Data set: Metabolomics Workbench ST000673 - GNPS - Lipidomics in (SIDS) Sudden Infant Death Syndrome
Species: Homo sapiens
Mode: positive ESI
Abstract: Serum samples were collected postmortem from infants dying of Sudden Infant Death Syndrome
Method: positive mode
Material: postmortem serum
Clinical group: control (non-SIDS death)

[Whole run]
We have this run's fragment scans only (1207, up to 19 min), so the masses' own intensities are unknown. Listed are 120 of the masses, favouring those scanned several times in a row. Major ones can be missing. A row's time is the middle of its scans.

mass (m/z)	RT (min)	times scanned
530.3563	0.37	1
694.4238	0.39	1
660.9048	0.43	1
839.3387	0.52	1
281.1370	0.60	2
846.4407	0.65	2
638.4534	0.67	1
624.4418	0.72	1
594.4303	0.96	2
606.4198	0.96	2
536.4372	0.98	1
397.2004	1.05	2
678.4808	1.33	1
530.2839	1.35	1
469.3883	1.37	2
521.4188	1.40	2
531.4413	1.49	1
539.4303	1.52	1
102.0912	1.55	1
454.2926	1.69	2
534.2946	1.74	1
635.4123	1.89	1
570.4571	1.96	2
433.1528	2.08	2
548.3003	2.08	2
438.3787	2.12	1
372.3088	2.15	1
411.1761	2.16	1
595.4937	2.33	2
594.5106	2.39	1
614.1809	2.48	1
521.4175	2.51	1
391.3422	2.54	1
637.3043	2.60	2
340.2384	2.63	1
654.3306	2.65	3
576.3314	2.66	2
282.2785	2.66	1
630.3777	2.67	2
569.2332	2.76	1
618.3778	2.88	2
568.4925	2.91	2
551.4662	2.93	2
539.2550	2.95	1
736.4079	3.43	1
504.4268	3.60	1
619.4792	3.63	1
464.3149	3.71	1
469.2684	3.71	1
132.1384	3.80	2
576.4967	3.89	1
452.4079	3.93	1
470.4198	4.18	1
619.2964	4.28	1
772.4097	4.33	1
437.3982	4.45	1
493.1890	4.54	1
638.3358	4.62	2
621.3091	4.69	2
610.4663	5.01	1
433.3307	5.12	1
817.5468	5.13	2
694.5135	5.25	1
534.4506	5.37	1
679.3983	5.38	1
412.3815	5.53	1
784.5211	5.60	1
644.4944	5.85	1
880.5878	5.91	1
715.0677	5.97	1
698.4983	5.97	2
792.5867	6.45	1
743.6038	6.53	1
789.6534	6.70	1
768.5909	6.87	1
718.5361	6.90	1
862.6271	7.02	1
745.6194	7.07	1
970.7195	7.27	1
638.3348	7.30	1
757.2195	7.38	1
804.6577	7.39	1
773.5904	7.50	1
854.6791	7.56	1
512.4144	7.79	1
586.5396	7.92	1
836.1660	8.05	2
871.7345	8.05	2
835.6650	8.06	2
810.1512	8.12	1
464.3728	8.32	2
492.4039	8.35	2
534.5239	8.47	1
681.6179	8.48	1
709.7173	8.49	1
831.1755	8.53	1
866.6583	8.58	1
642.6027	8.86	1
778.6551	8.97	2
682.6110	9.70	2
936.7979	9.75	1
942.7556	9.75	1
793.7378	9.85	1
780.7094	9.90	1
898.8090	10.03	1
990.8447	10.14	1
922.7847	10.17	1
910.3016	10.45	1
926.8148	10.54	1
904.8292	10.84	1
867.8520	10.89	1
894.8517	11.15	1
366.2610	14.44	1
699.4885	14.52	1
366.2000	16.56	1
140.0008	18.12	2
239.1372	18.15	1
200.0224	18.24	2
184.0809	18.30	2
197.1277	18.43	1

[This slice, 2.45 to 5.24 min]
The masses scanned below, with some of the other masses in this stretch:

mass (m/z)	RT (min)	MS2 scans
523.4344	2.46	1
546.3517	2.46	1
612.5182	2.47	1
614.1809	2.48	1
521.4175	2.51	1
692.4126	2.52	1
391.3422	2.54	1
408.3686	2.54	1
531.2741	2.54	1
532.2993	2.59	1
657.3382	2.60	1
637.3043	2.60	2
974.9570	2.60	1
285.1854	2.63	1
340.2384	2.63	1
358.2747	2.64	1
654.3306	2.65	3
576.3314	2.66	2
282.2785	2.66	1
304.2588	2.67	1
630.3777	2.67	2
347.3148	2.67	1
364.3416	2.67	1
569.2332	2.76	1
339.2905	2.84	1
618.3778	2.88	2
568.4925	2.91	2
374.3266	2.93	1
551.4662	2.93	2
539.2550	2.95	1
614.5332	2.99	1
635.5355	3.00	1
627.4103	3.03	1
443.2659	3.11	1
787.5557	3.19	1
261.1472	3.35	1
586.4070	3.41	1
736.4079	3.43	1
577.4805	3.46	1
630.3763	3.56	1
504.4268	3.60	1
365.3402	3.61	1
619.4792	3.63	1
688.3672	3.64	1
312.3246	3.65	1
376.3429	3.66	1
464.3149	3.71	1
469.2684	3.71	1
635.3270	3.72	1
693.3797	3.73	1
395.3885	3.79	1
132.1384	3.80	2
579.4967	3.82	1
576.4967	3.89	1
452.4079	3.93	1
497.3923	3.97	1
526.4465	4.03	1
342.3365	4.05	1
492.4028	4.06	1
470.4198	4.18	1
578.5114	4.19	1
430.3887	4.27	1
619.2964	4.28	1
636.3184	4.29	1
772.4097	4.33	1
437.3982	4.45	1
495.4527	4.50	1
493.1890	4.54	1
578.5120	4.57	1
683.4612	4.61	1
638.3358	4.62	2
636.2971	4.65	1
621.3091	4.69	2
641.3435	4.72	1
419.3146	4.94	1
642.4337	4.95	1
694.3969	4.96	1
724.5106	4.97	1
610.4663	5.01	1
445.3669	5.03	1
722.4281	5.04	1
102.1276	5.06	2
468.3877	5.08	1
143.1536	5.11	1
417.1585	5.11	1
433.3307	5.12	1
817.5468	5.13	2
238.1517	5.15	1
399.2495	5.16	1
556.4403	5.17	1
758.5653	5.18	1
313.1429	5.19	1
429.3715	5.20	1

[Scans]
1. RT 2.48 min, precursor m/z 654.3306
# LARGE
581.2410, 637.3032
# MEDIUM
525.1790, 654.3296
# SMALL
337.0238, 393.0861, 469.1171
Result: Ion C33H54NO8P2+, likely [M+NH4]+ of C33H50O8P2; structure open.
Chance of each structure for C33H50O8P2 [M+NH4]+:
  CC(C)(C)c1ccc(OP2(=O)OCC3(CO2)COP(=O)(Oc2ccc(C(C)(C)C)cc2C(C)(C)C)OC3)c(C(C)(C)C)c1: 0.60
  none of these: 0.40
Annotated peaks:
  525.1790: C25H35O8P2+ (loss of C8H19N)
  581.2410: C29H43O8P2+ (loss of C4H11N)
  637.3032: C33H51O8P2+ (loss of NH3)
  654.3296: C33H54NO8P2+ precursor

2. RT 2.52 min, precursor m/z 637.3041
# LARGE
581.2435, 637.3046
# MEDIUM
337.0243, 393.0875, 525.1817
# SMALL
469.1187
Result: Elutes with scan 1, and the two masses fit one molecule, C33H50O8P2, as [M+NH4]+ there and [M+H]+ here. So this ion is probably C33H51O8P2+.
Annotated peaks:
  393.0875: C15H23O8P2+
  469.1187: C21H27O8P2+ (loss of C12H24)
  525.1817: C25H35O8P2+ (loss of C8H16)
  581.2435: C29H43O8P2+ (loss of C4H8)
  637.3046: C33H51O8P2+ precursor

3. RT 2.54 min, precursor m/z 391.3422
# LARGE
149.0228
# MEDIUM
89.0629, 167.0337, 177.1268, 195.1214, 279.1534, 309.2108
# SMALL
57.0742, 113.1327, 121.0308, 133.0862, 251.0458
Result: The ion is C22H47O5+. Another ion of the same compound would help confirm this.

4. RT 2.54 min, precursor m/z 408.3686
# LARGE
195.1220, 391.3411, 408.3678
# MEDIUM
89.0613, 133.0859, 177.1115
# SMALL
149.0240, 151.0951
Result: Tentatively 2-[2-[2-(2-tetradecoxyethoxy)ethoxy]ethoxy]ethanol, CCCCCCCCCCCCCCOCCOCCOCCOCCO or a related isomer (C22H46O5, [M+NH4]+).
Annotated peaks:
  195.1220: C8H19O5+
  391.3411: C22H47O5+ (loss of NH3)
  408.3678: C22H50NO5+ precursor

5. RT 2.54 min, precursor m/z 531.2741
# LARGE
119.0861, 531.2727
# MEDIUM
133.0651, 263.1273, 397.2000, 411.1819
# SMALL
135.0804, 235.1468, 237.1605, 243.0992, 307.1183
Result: Ion formula probably C33H39O6+. Another ion of the same compound would help confirm this.
Annotated peaks:
  119.0861: C9H11+
  133.0651: C9H9O+
  235.1468: C18H19+
  263.1273: C15H19O4+
  307.1183: C16H19O6+
  397.2000: C24H29O5+ (loss of C9H10O)
  411.1819: C24H27O6+ (loss of C9H12)
  531.2727: C33H39O6+ precursor

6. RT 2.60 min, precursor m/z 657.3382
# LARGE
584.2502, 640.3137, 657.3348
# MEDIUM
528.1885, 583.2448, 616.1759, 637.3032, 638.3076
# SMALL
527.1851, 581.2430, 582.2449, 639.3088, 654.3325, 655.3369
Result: Formula candidates: C35H49N2O10+, score 0.21. Mass differences fit NH3 to 640.3137.

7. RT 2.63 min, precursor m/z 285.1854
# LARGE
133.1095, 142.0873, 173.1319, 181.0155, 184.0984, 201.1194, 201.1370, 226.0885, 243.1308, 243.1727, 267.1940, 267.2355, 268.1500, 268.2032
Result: Ion formula probably C19H25O2+. This scan alone may not settle the call.

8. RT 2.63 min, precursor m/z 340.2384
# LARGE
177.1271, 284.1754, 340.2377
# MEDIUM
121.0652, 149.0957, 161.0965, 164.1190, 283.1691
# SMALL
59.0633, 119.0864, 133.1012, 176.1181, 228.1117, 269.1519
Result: Formula candidates: C21H30N3O+, score 0.89. If right, neutral C21H29N3O, [M+H]+. Assuming C21H30N3O+: peaks explained: 284.1754 C17H22N3O+, 177.1271 C12H17O+, 176.1181 C10H14N3+, 164.1190 C9H14N3+, 161.0965 C11H13O+, 149.0957 C10H13O+, 133.1012 C10H13+, 121.0652 C8H9O+, 119.0864 C9H11+. Mass differences fit C4H8 to 284.1754.

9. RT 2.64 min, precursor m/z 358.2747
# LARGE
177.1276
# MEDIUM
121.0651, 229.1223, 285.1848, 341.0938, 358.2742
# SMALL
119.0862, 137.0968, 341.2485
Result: Likely 2,2`-Methylenebis(6-tert-butyl-p-cresol), Cc1cc(Cc2cc(C)cc(C(C)(C)C)c2O)c(O)c(C(C)(C)C)c1 (C23H32O2, [M+NH4]+). Class: Benzene and substituted derivatives.
Chance of each structure for C23H32O2 [M+NH4]+:
  2,2`-Methylenebis(6-tert-butyl-p-cresol), Cc1cc(Cc2cc(C)cc(C(C)(C)C)c2O)c(O)c(C(C)(C)C)c1: 0.77
  none of these: 0.23
Annotated peaks:
  121.0651: C8H9O+
  177.1276: C12H17O+ (loss of C11H19NO)
  229.1223: C15H17O2+ (loss of C8H19N)
  285.1848: C19H25O2+ (loss of C4H11N)
  358.2742: C23H36NO2+ precursor

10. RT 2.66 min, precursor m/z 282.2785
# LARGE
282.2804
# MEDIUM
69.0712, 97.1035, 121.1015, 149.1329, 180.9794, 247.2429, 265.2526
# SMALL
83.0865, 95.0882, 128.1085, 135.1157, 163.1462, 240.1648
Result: Likely the lipid FA 18:1 amide (C18H35NO, [M+H]+).

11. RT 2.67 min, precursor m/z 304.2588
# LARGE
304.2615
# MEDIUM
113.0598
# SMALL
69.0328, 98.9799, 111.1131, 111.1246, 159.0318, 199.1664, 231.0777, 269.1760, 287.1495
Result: Appears at about the same time as scan 10, and the two masses fit one molecule, C18H35NO, as [M+H]+ there and [M+Na]+ here. That would make the ion C18H35NNaO+.

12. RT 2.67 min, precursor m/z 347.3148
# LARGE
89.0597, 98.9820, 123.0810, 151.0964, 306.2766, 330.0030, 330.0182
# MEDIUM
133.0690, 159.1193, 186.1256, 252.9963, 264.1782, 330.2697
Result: Ion formula probably C20H43O4+. This scan alone may not settle the call.

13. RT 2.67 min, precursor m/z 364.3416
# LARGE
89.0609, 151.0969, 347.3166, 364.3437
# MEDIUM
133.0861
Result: Likely 2-[2-(2-tetradecoxyethoxy)ethoxy]ethanol, CCCCCCCCCCCCCCOCCOCCOCCO or a close isomer (C20H42O4, [M+NH4]+).
Annotated peaks:
  151.0969: C6H15O4+
  347.3166: C20H43O4+ (loss of NH3)
  364.3437: C20H46NO4+ precursor

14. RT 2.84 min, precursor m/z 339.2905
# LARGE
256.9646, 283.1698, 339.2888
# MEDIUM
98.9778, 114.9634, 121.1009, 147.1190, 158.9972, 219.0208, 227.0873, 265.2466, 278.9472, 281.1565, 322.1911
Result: By mass alone: 121.1009 C9H13+.

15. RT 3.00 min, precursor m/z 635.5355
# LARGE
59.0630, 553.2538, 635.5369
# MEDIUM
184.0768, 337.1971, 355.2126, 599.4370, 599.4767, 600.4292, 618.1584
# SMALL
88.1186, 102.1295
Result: Ion formula probably C38H71N2O5+. Another ion of the same compound would help confirm this.

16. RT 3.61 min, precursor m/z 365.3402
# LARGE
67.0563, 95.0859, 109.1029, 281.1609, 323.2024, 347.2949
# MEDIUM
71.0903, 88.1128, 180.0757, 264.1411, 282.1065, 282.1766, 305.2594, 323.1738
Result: Ion formula probably C24H45O2+.

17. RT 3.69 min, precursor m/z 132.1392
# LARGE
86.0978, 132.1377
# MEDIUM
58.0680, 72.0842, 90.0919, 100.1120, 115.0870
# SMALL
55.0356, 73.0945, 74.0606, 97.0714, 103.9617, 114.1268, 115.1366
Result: Mass differences fit C3H6 to 90.0919, C2H6O to 86.0978. By mass alone: 114.1268 C7H16N+, 100.1120 C6H14N+, 90.0919 C4H12NO+.

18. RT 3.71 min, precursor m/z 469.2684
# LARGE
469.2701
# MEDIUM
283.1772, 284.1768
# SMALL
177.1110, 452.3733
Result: Ion formula probably C26H34N6NaO+.
Annotated peaks:
  283.1772: C16H24N2NaO+ (loss of C10H10N4)
  284.1768: C17H22N3O+ (loss of C9H12N3Na)
  469.2701: C26H34N6NaO+ precursor

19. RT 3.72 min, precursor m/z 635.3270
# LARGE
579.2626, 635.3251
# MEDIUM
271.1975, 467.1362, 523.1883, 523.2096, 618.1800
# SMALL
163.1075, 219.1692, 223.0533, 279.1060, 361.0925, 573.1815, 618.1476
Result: Mass differences fit C4H8 to 579.2626. By mass alone: 163.1075 C6H15N2O3+.

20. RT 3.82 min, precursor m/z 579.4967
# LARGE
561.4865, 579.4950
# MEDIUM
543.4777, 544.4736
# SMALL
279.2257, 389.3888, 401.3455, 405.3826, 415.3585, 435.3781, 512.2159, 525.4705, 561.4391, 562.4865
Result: Mass differences fit H2O to 561.4865, 2 H2O to 543.4777.

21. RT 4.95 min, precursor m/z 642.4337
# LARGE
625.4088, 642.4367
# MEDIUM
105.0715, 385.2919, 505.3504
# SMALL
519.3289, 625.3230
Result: Ion formula probably C38H60NO7+.
Chance of each structure for C38H56O7 [M+NH4]+:
  CCCCCCCCCCCCCCCC(=O)OCC(O)C1OC(c2ccc(C)cc2)OC2COC(c3ccc(C)cc3)OC21 (in silico): 0.10
  none of these: 0.90
Annotated peaks:
  505.3504: C30H49O6+ (loss of C8H11NO)
  625.4088: C38H57O7+ (loss of NH3)
  642.4367: C38H60NO7+ precursor

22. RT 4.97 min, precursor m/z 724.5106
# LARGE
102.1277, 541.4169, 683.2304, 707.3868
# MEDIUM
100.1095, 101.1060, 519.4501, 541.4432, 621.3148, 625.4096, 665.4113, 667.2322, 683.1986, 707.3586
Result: By mass alone: 102.1277 C6H16N+.

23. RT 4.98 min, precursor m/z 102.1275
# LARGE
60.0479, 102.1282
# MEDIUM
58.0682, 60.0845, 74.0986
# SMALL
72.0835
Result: Ion formula probably C6H16N+. Some main peaks are unassigned, so the spectrum may be mixed.

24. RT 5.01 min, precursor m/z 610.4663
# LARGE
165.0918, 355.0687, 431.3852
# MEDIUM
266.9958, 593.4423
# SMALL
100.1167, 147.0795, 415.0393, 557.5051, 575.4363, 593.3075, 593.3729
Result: Mass differences fit NH3 to 593.4423. By mass alone: 165.0918 C10H13O2+.

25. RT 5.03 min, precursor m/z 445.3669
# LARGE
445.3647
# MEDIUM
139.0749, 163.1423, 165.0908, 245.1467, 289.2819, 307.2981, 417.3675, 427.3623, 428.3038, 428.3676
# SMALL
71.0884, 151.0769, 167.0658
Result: Ion formula probably C29H49O3+.

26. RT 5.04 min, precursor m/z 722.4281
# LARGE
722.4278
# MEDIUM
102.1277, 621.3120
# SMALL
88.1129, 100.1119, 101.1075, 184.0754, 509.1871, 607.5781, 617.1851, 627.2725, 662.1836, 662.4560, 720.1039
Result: By mass alone: 102.1277 C6H16N+, 101.1075 C5H13N2+, 100.1119 C6H14N+, 88.1129 C5H14N+.

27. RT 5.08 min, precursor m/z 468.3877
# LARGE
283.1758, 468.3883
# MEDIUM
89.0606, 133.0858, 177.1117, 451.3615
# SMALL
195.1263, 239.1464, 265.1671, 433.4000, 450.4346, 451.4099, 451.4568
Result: Tentatively Hexaethylene glycol monododecyl ether, CCCCCCCCCCCCOCCOCCOCCOCCOCCOCCO or a related isomer (C24H50O7, [M+NH4]+).
Chance of each structure for C24H50O7 [M+NH4]+:
  Hexaethylene glycol monododecyl ether, CCCCCCCCCCCCOCCOCCOCCOCCOCCOCCO: 0.28
  CCCCCCCCCCC(C)OCCOCCOCCOCCOCCOCCO (in silico): 0.04
  CCCCCCCC(CCCC)OCCOCCOCCOCCOCCOCCO: 0.03
  none of these: 0.65
Annotated peaks:
  283.1758: C12H27O7+ (loss of C12H27N)
  451.3615: C24H51O7+ (loss of NH3)
  468.3883: C24H54NO7+ precursor

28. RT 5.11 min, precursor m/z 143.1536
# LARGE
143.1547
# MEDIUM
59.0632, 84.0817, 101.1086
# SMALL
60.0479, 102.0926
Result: Ion formula probably C8H19N2+. This spectrum alone may not be enough to confirm it.

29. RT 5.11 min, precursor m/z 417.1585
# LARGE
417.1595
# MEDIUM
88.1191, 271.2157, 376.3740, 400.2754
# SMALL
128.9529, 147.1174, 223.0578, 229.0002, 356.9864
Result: Ion formula probably C19H31O6P2+. This scan alone may not settle the call.

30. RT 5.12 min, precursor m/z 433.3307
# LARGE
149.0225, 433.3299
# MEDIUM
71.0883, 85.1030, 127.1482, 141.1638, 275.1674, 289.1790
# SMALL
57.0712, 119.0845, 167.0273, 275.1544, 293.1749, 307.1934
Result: Ion formula probably C27H45O4+. This spectrum alone may not be enough to confirm it.
Annotated peaks:
  127.1482: C9H19+
  141.1638: C10H21+
  149.0225: C8H5O3+
  289.1790: C18H25O3+ (loss of C9H20O)
  293.1749: C17H25O4+ (loss of C10H20)
  433.3299: C27H45O4+ precursor

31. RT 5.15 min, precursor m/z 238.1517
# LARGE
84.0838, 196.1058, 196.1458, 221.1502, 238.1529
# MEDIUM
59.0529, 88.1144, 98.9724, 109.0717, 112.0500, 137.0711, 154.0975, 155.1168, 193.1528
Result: Mass differences fit C3H6 to 196.1058.

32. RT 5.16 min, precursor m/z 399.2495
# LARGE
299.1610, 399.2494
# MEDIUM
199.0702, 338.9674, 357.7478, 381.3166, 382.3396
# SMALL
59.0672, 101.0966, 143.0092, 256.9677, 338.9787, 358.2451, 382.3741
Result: Likely Tri(butoxyethyl)phosphate, CCCCOCCOP(=O)(OCCOCCCC)OCCOCCCC or a close isomer (C18H39O7P, [M+H]+).

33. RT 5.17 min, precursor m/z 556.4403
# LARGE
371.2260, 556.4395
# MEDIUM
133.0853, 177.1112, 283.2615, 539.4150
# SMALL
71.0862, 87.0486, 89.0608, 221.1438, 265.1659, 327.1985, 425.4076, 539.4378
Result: Tentatively Octaethylene glycol monododecyl ether, CCCCCCCCCCCCOCCOCCOCCOCCOCCOCCOCCOCCO or a related isomer (C28H58O9, [M+NH4]+). Class: Organooxygen compounds.
Chance of each structure for C28H58O9 [M+NH4]+:
  Octaethylene glycol monododecyl ether, CCCCCCCCCCCCOCCOCCOCCOCCOCCOCCOCCOCCO: 0.41
  none of these: 0.59
Annotated peaks:
  89.0608: C4H9O2+
  133.0853: C6H13O3+
  177.1112: C8H17O4+
  265.1659: C12H25O6+
  283.2615: C18H35O2+
  371.2260: C16H35O9+ (loss of C12H27N)
  539.4150: C28H59O9+ (loss of NH3)
  556.4395: C28H62NO9+ precursor

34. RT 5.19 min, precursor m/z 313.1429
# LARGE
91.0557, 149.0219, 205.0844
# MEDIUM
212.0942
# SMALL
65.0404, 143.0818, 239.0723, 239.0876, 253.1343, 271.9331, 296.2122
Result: Ion formula probably C19H21O4+. This scan alone may not settle the call.

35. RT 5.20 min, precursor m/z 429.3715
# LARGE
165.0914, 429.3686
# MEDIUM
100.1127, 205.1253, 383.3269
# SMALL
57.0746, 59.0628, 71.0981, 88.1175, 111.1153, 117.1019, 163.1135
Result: Formula candidates: C29H49O2+, score 0.18. By mass alone: 100.1127 C6H14N+.

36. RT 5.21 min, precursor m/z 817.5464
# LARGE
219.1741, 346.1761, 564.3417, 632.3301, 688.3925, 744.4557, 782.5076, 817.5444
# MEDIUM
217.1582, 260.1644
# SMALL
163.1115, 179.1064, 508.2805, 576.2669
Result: Ion C48H73N4O7+, likely [M+NH4]+ of C48H69N3O7; structure open.
Chance of each structure for C48H69N3O7 [M+NH4]+:
  CC(C)(C)c1cc(Cn2c(=O)n(Cc3cc(C(C)(C)C)c(O)c(C(C)(C)C)c3)c(=O)n(C(O)c3cc(C(C)(C)C)c(O)c(C(C)(C)C)c3)c2=O)cc(C(C)(C)C)c1O (in silico): 0.12
  CC(C)(C)c1cc(Cn2c(=O)n(Cc3cc(C(C)(C)C)c(O)c(C(C)(C)C)c3)c(=O)n(Cc3cc(C(C)(C)C)c(O)c(C(C)(C)CO)c3)c2=O)cc(C(C)(C)C)c1O (in silico): 0.04
  none of these: 0.84
Annotated peaks:
  217.1582: C15H21O+
  219.1741: C15H23O+
  260.1644: C16H22NO2+
  346.1761: C18H24N3O4+
  564.3417: C33H46N3O5+
  632.3301: C36H46N3O7+ (loss of C12H27N)
  688.3925: C40H54N3O7+ (loss of C8H19N)
  744.4557: C44H62N3O7+ (loss of C4H11N)
  782.5076: C48H68N3O6+ (loss of H2O + NH3)
  817.5444: C48H73N4O7+ precursor

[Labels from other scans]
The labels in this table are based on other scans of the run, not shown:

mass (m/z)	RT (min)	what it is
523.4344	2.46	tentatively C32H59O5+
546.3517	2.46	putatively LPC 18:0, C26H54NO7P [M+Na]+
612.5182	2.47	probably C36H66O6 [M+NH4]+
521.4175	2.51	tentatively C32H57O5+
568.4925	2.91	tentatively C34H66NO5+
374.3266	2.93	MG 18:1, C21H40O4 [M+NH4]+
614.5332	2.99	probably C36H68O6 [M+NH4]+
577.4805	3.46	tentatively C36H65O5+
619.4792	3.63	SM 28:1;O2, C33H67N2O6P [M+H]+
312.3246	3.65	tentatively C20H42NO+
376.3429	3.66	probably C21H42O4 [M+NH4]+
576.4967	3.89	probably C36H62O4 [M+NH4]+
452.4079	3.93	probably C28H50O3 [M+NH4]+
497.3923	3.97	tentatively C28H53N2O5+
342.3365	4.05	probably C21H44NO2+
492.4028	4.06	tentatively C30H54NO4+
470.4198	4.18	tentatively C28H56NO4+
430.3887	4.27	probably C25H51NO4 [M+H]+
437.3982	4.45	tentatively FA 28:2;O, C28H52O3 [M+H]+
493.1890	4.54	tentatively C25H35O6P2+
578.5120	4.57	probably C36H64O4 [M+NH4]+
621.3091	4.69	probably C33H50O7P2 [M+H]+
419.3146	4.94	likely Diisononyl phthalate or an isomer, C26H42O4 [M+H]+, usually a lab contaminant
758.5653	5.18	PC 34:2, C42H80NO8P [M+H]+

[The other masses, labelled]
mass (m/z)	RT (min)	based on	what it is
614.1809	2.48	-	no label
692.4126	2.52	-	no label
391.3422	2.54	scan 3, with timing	probably [M+H]+ of the molecule that gives 408.3686 (C22H46O5), usually a lab contaminant
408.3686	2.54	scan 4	tentatively 2-[2-[2-(2-tetradecoxyethoxy)ethoxy]ethoxy]ethanol or an isomer, C22H46O5 [M+NH4]+, usually a lab contaminant
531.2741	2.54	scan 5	tentatively C33H39O6+
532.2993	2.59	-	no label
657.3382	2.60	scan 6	no label
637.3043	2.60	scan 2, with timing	probably [M+H]+ of the molecule that gives 654.3306 (C33H50O8P2)
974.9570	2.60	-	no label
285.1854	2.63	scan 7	tentatively C19H25O2+
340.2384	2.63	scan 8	no label
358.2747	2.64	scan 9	likely 2,2`-Methylenebis(6-tert-butyl-p-cresol), C23H32O2 [M+NH4]+, usually a lab contaminant
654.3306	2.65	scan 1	probably C33H50O8P2 [M+NH4]+
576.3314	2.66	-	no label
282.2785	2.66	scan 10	likely FA 18:1 amide, C18H35NO [M+H]+, usually a lab contaminant
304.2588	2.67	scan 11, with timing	probably [M+Na]+ of the molecule that gives 282.2785 (likely FA 18:1 amide), usually a lab contaminant
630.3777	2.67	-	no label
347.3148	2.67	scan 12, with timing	probably [M+H]+ of the molecule that gives 364.3416 (likely 2-[2-(2-tetradecoxyethoxy)ethoxy]ethanol or an isomer), usually a lab contaminant
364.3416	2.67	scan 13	likely 2-[2-(2-tetradecoxyethoxy)ethoxy]ethanol or an isomer, C20H42O4 [M+NH4]+, usually a lab contaminant
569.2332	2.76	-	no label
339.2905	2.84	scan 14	no label
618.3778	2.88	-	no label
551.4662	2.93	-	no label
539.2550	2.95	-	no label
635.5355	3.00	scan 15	tentatively C38H71N2O5+
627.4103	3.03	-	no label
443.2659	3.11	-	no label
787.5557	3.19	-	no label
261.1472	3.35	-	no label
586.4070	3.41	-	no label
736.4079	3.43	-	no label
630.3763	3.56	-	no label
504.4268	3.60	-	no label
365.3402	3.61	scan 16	tentatively C24H45O2+
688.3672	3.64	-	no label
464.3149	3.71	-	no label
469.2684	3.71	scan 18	tentatively C26H34N6NaO+
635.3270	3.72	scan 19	no label
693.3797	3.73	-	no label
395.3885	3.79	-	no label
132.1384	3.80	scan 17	no label
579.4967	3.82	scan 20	no label
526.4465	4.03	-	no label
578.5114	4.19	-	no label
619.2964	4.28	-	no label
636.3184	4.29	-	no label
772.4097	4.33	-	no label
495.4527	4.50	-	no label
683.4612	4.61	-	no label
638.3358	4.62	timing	probably [M+NH4]+ of the molecule that gives 621.3091 (C33H50O7P2)
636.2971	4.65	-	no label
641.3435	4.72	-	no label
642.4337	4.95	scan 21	tentatively C38H60NO7+
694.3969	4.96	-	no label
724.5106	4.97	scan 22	no label
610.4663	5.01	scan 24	no label
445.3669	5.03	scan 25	tentatively C29H49O3+
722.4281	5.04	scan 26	no label
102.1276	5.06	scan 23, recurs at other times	tentatively C6H16N+ (the spectrum may be mixed) (perhaps background, or a peak's tail)
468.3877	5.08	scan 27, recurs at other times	tentatively Hexaethylene glycol monododecyl ether or an isomer, C24H50O7 [M+NH4]+, usually a lab contaminant (perhaps background, or a peak's tail)
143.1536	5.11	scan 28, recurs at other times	tentatively C8H19N2+ (perhaps background, or a peak's tail)
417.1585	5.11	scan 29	tentatively C19H31O6P2+
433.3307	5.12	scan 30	tentatively C27H45O4+
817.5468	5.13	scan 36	probably C48H69N3O7 [M+NH4]+
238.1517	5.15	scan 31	no label
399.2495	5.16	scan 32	likely Tri(butoxyethyl)phosphate or an isomer, C18H39O7P [M+H]+, usually a lab contaminant
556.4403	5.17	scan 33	tentatively Octaethylene glycol monododecyl ether or an isomer, C28H58O9 [M+NH4]+, usually a lab contaminant
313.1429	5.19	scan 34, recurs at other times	tentatively C19H21O4+ (perhaps background, or a peak's tail)
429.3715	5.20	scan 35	no label

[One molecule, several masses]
- At 2.54 min, 2 masses probably come from one molecule, tentatively 2-[2-[2-(2-tetradecoxyethoxy)ethoxy]ethoxy]ethanol or an isomer (C22H46O5), usually a lab contaminant: 408.3686 [M+NH4]+ and 391.3422 [M+H]+.
- At 2.65 min, 2 masses probably come from one molecule, C33H50O8P2: 654.3306 [M+NH4]+ and 637.3043 [M+H]+.
- At 2.66 min, 2 masses probably come from one molecule, likely FA 18:1 amide (C18H35NO), usually a lab contaminant: 282.2785 [M+H]+ and 304.2588 [M+Na]+.
- At 2.67 min, 2 masses probably come from one molecule, likely 2-[2-(2-tetradecoxyethoxy)ethoxy]ethanol or an isomer (C20H42O4), usually a lab contaminant: 364.3416 [M+NH4]+ and 347.3148 [M+H]+.
- At 4.69 min, 2 masses probably come from one molecule, C33H50O7P2: 621.3091 [M+H]+ and 638.3358 [M+NH4]+.